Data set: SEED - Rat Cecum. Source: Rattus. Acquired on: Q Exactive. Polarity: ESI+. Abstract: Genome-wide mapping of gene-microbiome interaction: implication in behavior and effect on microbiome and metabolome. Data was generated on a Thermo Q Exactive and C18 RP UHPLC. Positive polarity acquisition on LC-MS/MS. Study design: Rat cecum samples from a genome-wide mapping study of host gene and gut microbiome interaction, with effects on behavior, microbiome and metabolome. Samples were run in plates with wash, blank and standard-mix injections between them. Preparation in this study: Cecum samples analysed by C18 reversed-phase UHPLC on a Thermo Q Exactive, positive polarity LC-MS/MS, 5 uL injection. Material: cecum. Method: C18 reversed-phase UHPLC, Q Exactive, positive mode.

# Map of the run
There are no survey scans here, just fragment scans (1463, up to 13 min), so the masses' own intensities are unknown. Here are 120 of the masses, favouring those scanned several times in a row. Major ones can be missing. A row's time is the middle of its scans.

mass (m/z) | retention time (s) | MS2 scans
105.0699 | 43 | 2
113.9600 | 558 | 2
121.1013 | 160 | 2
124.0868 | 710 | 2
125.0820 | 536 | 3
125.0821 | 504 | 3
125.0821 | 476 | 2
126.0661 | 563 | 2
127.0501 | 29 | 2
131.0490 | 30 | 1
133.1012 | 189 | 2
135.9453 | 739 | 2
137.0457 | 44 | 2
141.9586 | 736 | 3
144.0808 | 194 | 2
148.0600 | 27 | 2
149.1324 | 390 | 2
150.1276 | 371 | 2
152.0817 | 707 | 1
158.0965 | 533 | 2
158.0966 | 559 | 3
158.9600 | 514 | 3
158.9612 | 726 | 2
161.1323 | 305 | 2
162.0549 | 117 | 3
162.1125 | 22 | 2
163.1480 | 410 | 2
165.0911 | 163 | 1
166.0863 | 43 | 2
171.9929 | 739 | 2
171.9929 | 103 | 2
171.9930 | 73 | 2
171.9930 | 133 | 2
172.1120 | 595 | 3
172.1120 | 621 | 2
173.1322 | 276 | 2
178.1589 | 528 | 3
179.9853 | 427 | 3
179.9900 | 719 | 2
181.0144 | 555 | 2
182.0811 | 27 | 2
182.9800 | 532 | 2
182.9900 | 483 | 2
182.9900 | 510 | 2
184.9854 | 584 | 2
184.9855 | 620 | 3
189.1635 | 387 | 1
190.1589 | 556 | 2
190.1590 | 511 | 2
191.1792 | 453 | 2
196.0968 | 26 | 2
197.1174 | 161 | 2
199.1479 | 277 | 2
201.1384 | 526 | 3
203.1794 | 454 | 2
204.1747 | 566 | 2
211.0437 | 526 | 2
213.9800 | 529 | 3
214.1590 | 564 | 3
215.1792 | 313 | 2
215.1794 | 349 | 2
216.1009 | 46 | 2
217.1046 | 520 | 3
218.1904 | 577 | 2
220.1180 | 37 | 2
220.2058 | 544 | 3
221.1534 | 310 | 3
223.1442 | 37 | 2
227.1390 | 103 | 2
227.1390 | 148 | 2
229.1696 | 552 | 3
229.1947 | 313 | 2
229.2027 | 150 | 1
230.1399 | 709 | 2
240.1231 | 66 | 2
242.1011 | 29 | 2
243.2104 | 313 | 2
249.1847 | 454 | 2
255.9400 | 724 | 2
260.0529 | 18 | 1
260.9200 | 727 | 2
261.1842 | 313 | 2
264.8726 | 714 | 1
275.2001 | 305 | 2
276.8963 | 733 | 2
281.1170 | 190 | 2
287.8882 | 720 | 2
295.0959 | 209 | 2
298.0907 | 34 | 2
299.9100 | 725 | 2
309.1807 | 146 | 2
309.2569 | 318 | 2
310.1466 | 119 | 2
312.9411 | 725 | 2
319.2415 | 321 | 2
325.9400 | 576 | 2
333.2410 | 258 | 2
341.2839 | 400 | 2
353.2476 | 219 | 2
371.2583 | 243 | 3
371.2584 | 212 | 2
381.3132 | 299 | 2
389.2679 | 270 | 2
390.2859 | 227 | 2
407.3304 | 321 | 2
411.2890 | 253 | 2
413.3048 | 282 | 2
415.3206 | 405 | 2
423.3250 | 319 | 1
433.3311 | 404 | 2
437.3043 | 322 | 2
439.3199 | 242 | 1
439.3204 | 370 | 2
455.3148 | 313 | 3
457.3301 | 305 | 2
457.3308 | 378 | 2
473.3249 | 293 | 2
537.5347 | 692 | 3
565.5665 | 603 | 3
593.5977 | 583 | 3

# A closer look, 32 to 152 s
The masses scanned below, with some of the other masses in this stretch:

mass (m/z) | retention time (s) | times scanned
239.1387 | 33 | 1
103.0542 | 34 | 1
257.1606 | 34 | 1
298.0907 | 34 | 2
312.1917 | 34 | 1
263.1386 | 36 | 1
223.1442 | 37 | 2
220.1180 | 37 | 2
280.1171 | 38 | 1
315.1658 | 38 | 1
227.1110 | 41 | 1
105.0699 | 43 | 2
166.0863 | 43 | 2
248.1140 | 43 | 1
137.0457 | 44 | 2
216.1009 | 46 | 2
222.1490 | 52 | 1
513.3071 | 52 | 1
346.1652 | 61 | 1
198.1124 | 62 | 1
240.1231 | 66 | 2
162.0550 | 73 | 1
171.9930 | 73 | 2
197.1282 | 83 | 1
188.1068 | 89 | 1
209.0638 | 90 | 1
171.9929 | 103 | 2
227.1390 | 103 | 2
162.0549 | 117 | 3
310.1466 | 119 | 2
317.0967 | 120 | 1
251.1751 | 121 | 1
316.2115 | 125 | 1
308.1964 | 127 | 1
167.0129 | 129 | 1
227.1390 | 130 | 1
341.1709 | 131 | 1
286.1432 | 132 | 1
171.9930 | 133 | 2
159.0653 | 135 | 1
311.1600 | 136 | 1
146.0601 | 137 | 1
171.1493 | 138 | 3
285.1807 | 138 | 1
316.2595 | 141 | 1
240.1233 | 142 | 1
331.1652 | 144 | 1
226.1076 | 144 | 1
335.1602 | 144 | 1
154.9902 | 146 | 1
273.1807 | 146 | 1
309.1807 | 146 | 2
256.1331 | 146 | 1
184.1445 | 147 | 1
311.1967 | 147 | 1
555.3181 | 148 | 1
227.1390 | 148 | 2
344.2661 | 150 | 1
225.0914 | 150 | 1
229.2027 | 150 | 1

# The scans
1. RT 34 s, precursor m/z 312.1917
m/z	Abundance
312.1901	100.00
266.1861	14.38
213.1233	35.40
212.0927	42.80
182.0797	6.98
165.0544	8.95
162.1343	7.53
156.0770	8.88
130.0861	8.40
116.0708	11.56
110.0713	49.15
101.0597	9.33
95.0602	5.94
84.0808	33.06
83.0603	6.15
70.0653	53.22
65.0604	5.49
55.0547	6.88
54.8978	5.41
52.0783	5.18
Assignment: Tentative composition C15H26N3O4+. Estimated probability 0.55.
Fragment ions: 312.1901 = precursor; 266.1861 = C14H24N3O2+ (CH2O2 lost); 213.1233 = C10H17N2O3+ (C5H9NO lost); 165.0544 = C9H9O3+ (C6H17N3O lost); 156.0770 = C6H10N3O2+ (C9H16O2 lost); 130.0861 = C6H12NO2+ (C9H14N2O2 lost); 116.0708 = C5H10NO2+ (C10H16N2O2 lost); 110.0713 = C5H8N3+; 101.0597 = C5H9O2+; 95.0602 = C5H7N2+; 84.0808 = C5H10N+; 83.0603 = C4H7N2+; 70.0653 = C4H8N+; 55.0547 = C4H7+
Possible structures for C15H25N3O4 [M+H]+ (probability): 44% Val-pro-pro, CC(C)C(N)C(=O)N1CCCC1C(=O)N1CCCC1C(=O)O; 56% other

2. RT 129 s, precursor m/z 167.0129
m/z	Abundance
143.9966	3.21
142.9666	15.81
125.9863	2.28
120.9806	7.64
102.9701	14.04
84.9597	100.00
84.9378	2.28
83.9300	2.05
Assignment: Probably not a sample metabolite as such: calcium adduct ion, CaC5H7N2O2+. Estimated probability 0.86.

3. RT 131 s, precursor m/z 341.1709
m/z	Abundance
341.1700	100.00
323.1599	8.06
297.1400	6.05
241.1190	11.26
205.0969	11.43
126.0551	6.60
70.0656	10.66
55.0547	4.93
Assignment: Tentative composition C16H25N2O6+. Estimated probability 0.71.
Fragment ions: 341.1700 = precursor; 323.1599 = C16H23N2O5+ (H2O lost); 241.1190 = C11H17N2O4+ (C5H8O2 lost); 205.0969 = C11H13N2O2+ (C5H12O4 lost); 126.0551 = C6H8NO2+; 70.0656 = C4H8N+; 55.0547 = C4H7+

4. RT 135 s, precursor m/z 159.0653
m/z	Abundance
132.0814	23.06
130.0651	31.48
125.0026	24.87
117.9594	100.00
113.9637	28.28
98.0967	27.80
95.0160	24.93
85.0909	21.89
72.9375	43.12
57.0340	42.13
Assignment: Tentative composition C7H11O4+. A better scan would help confirm this.

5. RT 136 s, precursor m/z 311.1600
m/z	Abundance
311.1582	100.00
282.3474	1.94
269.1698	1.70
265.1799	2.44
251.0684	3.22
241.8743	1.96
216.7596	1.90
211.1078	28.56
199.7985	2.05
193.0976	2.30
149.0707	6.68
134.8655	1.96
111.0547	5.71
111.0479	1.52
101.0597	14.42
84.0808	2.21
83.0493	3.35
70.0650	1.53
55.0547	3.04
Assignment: Tentative composition C15H23N2O5+. A better scan would help confirm this. Estimated probability 0.70.
Fragment ions: 311.1582 = precursor; 211.1078 = C10H15N2O3+ (C5H8O2 lost); 193.0976 = C10H13N2O2+ (C5H10O3 lost); 149.0707 = C8H9N2O+ (C7H14O4 lost); 111.0547 = C5H7N2O+; 101.0597 = C5H9O2+; 84.0808 = C5H10N+; 83.0493 = C5H7O+; 70.0650 = C4H8N+; 55.0547 = C4H7+

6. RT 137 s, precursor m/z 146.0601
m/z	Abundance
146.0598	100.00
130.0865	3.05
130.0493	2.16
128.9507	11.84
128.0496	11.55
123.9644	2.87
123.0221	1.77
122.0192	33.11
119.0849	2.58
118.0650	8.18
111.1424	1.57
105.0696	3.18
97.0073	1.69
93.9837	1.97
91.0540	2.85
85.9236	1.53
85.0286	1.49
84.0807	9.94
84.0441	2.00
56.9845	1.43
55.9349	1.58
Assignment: Ion formula C9H8NO+; adduct and structure open.

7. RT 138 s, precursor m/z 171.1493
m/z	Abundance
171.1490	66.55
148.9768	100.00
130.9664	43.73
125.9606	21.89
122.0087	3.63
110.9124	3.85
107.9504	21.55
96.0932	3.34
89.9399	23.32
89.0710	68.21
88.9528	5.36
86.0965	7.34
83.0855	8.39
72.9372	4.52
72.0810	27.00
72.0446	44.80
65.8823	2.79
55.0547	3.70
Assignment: Tentative composition C9H19N2O+.

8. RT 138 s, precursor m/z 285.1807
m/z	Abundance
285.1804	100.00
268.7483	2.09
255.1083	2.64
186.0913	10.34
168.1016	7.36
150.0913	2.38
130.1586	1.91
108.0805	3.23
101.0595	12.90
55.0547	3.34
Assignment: Likely formula C14H24N2O4 ([M+H]+, ion C14H25N2O4+). A better scan would help confirm this. Estimated probability 0.76.
Fragment ions: 285.1804 = precursor; 186.0913 = C12H12NO+; 168.1016 = C9H14NO2+ (C5H11NO2 lost); 150.0913 = C9H12NO+ (C5H13NO3 lost); 130.1586 = C8H20N+ (C6H5NO4 lost); 108.0805 = C7H10N+ (C7H15NO4 lost); 101.0595 = C5H9O2+ (C9H16N2O2 lost); 55.0547 = C4H7+

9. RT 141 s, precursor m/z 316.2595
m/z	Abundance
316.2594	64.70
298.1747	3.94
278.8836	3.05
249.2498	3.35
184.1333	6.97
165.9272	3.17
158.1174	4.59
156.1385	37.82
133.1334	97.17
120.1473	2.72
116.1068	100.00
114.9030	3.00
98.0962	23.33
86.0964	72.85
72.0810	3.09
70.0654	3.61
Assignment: Candidate ion formulas, none certain: C16H34N3O3+, score 0.61. Top candidate: [M+H]+ of C16H33N3O3. Assuming C16H34N3O3+: peaks explained: 184.1333 C10H18NO2+, 158.1174 C8H16NO2+, 156.1385 C9H18NO+, 133.1334 C6H17N2O+, 116.1068 C6H14NO+, 98.0962 C6H12N+, 86.0964 C5H12N+. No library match.

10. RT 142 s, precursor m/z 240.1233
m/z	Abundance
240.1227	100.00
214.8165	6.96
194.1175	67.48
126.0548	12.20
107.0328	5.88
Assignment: Tentative composition C12H18NO4+. Estimated probability 0.60.
Fragment ions: 240.1227 = precursor; 194.1175 = C11H16NO2+ (CH2O2 lost); 126.0548 = C6H8NO2+ (C6H10O2 lost); 107.0328 = C3H7O4+ (C9H11N lost)
Possible structures for C12H17NO4 [M+H]+ (probability): 35% CCC(C(=O)O)N1C(=O)C2CCCCC2C1=O; 65% other

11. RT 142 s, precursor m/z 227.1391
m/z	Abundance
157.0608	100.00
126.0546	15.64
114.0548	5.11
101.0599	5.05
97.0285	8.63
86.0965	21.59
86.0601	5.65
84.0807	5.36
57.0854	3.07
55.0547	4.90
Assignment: Tentatively pentobarbital, CCCC(C)C1(CC)C(=O)NC(=O)NC1=O (C11H18N2O3, [M+H]+). Estimated probability 0.61.
Fragment ions: 157.0608 = C6H9N2O3+ (C5H10 lost); 126.0546 = C6H8NO2+ (C5H11NO lost); 114.0548 = C5H8NO2+ (C6H11NO lost); 101.0599 = C5H9O2+ (C6H10N2O lost); 97.0285 = C5H5O2+ (C6H14N2O lost); 86.0965 = C5H12N+ (C6H7NO3 lost); 86.0601 = C4H8NO+ (C7H11NO2 lost); 84.0807 = C5H10N+ (C6H9NO3 lost); 55.0547 = C4H7+ (C7H12N2O3 lost)
Possible structures for C11H18N2O3 [M+H]+ (probability): 61% pentobarbital, CCCC(C)C1(CC)C(=O)NC(=O)NC1=O; 14% Amobarbital, CCC1(CCC(C)C)C(=O)N=C(O)NC1=O; 8% 5-ethyl-5-pentan-3-yl-1,3-diazinane-2,4,6-trione, CCC(CC)C1(CC)C(=O)NC(=O)NC1=O; 17% other

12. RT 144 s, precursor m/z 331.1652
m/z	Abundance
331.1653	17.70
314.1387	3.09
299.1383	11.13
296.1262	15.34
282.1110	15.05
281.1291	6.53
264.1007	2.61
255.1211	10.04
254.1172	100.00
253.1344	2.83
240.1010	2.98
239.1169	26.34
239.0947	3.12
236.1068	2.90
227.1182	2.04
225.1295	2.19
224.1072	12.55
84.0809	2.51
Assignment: Likely formula C18H22N2O4 ([M+H]+, ion C18H23N2O4+). Estimated probability 0.81.
Fragment ions: 331.1653 = precursor; 299.1383 = C17H19N2O3+ (CH4O lost); 281.1291 = C17H17N2O2+; 254.1172 = C16H16NO2+ (C2H7NO2 lost); 239.1169 = C15H15N2O+ (C3H8O3 lost); 224.1072 = C15H14NO+ (C3H9NO3 lost)

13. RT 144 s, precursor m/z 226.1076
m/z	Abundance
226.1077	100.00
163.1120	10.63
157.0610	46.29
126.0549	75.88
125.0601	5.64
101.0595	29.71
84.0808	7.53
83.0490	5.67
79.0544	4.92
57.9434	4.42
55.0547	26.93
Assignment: Tentative composition C11H16NO4+. Estimated probability 0.63.
Fragment ions: 226.1077 = precursor; 126.0549 = C6H8NO2+ (C5H8O2 lost); 125.0601 = C7H9O2+ (C4H7NO2 lost); 101.0595 = C5H9O2+ (C6H7NO2 lost); 84.0808 = C5H10N+ (C6H6O4 lost); 83.0490 = C5H7O+ (C6H9NO3 lost); 79.0544 = C6H7+ (C5H9NO4 lost); 55.0547 = C4H7+ (C7H9NO4 lost)
Possible structures for C11H15NO4 [M+H]+ (probability): 35% 5-(3-hydroxy-2-methyl-4-oxo-1-pyridinyl)pentanoic acid, Cc1c(O)c(=O)ccn1CCCCC(=O)O; 65% other

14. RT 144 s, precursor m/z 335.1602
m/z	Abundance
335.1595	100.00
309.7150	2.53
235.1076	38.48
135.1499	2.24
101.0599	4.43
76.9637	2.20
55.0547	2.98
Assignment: Likely formula C17H22N2O5 ([M+H]+, ion C17H23N2O5+). A better scan would help confirm this. Estimated probability 0.76.
Fragment ions: 335.1595 = precursor; 235.1076 = C12H15N2O3+ (C5H8O2 lost); 101.0599 = C5H9O2+; 55.0547 = C4H7+

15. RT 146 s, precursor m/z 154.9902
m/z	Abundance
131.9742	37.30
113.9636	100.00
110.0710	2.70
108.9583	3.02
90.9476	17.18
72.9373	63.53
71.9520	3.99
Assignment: Likely inorganic or metal-containing ion. Estimated probability 0.80.

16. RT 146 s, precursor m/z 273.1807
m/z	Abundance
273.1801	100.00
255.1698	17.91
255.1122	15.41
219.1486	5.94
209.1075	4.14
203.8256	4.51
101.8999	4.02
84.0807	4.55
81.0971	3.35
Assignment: Tentative composition C13H25N2O4+. A better scan would help confirm this.

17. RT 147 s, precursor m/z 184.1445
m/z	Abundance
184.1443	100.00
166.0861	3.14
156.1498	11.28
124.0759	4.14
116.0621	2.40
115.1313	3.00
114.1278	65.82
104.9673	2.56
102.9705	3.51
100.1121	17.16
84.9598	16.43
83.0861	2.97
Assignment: Likely formula C9H17N3O ([M+H]+, ion C9H18N3O+). Estimated probability 0.86.
Fragment ions: 184.1443 = precursor; 156.1498 = C8H18N3+ (CO lost); 124.0759 = C7H10NO+ (C2H8N2 lost); 114.1278 = C7H16N+ (C2H2N2O lost); 100.1121 = C6H14N+ (C3H4N2O lost); 83.0861 = C6H11+ (C3H7N3O lost)
Possible structures for C9H17N3O [M+H]+ (probability): 16% CCCCCC1C(=O)N=C(N)N1C (in silico); 84% other

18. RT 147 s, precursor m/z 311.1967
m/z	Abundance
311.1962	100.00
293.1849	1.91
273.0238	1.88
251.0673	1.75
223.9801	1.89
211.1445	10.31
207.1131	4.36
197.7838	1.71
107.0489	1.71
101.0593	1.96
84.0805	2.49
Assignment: Ion formula C16H27N2O4+; adduct and structure open. Estimated probability 0.99.
Fragment ions: 311.1962 = precursor; 293.1849 = C16H25N2O3+ (H2O lost); 211.1445 = C11H19N2O2+ (C5H8O2 lost); 207.1131 = C11H15N2O2+ (C5H12O2 lost); 107.0489 = C7H7O+; 101.0593 = C5H9O2+; 84.0805 = C5H10N+

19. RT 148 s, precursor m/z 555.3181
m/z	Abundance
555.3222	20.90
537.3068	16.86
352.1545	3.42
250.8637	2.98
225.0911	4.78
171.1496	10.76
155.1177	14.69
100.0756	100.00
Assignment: Losses from the precursor: H2O to 537.3068. Small ions: 171.1496 C9H19N2O+, 155.1177 C8H15N2O+, 100.0756 C5H10NO+. Candidate ion formulas, none certain: C30H43N4O6+, score 0.21. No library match.

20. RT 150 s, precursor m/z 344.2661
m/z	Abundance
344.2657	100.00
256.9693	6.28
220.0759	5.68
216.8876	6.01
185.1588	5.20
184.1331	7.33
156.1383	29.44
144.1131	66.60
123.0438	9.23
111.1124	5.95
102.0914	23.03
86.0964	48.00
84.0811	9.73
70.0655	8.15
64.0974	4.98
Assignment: Small ions: 156.1383 C9H18NO+, 144.1131 C6H14N3O+, 123.0438 C7H7O2+, 102.0914 C5H12NO+, 86.0964 C5H12N+, 84.0811 C5H10N+, 70.0655 C4H8N+. Commonly read as 86.0964 (leucine or isoleucine immonium), though other structures fit. Formula: undetermined. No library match.

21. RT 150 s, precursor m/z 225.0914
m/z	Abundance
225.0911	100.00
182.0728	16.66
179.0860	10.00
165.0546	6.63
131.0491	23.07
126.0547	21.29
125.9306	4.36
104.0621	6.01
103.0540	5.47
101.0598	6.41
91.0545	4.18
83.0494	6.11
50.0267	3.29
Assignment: Ion formula C15H13O2+; adduct and structure open. Estimated probability 1.00.
Fragment ions: 225.0911 = precursor; 182.0728 = C13H10O+•; 179.0860 = C14H11+ (CH2O2 lost); 131.0491 = C9H7O+ (C6H6O lost); 104.0621 = C8H8+•; 103.0540 = C8H7+ (C7H6O2 lost); 91.0545 = C7H7+ (C8H6O2 lost); 83.0494 = C5H7O+ (C10H6O lost)

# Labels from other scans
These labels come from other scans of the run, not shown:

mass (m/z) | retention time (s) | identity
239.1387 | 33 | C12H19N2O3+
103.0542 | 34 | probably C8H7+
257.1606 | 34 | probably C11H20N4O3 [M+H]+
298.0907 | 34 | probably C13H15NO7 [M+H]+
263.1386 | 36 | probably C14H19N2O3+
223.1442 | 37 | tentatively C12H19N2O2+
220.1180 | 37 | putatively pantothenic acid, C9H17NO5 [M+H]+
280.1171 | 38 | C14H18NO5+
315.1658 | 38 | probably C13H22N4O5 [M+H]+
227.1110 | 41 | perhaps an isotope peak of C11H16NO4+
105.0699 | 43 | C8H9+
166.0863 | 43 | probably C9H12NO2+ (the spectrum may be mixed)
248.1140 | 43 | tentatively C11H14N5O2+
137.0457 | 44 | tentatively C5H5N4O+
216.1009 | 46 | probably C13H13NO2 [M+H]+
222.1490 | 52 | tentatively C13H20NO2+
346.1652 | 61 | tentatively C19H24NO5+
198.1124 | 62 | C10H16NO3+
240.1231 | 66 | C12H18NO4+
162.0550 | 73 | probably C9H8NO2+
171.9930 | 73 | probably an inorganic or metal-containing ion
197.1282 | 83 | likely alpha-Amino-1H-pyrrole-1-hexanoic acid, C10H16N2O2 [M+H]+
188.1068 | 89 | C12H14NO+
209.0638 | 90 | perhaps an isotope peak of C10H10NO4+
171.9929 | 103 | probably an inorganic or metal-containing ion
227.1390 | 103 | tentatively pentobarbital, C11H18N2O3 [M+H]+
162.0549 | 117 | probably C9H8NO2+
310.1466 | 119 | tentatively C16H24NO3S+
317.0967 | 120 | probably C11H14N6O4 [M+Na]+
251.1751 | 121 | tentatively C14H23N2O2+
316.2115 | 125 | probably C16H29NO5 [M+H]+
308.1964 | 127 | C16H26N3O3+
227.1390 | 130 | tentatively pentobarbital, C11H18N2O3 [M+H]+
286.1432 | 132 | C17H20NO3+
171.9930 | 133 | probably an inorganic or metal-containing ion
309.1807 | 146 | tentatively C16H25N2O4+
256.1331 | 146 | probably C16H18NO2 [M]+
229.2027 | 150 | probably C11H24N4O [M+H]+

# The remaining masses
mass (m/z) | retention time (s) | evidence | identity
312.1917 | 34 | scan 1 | tentatively C15H26N3O4+
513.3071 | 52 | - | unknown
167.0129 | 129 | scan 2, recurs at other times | probably a calcium adduct ion (perhaps background, or a peak's tail)
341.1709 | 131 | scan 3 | tentatively C16H25N2O6+
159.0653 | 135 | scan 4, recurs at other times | tentatively C7H11O4+ (perhaps background, or a peak's tail)
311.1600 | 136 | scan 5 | tentatively C15H23N2O5+
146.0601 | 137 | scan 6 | probably C9H8NO+
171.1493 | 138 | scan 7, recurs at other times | tentatively C9H19N2O+ (perhaps background, or a peak's tail)
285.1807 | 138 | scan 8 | probably C14H24N2O4 [M+H]+
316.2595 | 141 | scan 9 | unknown
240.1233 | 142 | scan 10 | tentatively C12H18NO4+
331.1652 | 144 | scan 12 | probably C18H22N2O4 [M+H]+
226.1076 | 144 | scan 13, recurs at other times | tentatively C11H16NO4+ (perhaps background, or a peak's tail)
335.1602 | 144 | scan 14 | probably C17H22N2O5 [M+H]+
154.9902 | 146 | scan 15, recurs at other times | probably an inorganic or metal-containing ion (perhaps background, or a peak's tail)
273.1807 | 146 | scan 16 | tentatively C13H25N2O4+
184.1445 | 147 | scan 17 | probably C9H17N3O [M+H]+
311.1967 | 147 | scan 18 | C16H27N2O4+
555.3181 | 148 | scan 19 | unknown
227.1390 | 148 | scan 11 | tentatively pentobarbital, C11H18N2O3 [M+H]+
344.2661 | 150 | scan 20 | unknown
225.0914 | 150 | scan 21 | C15H13O2+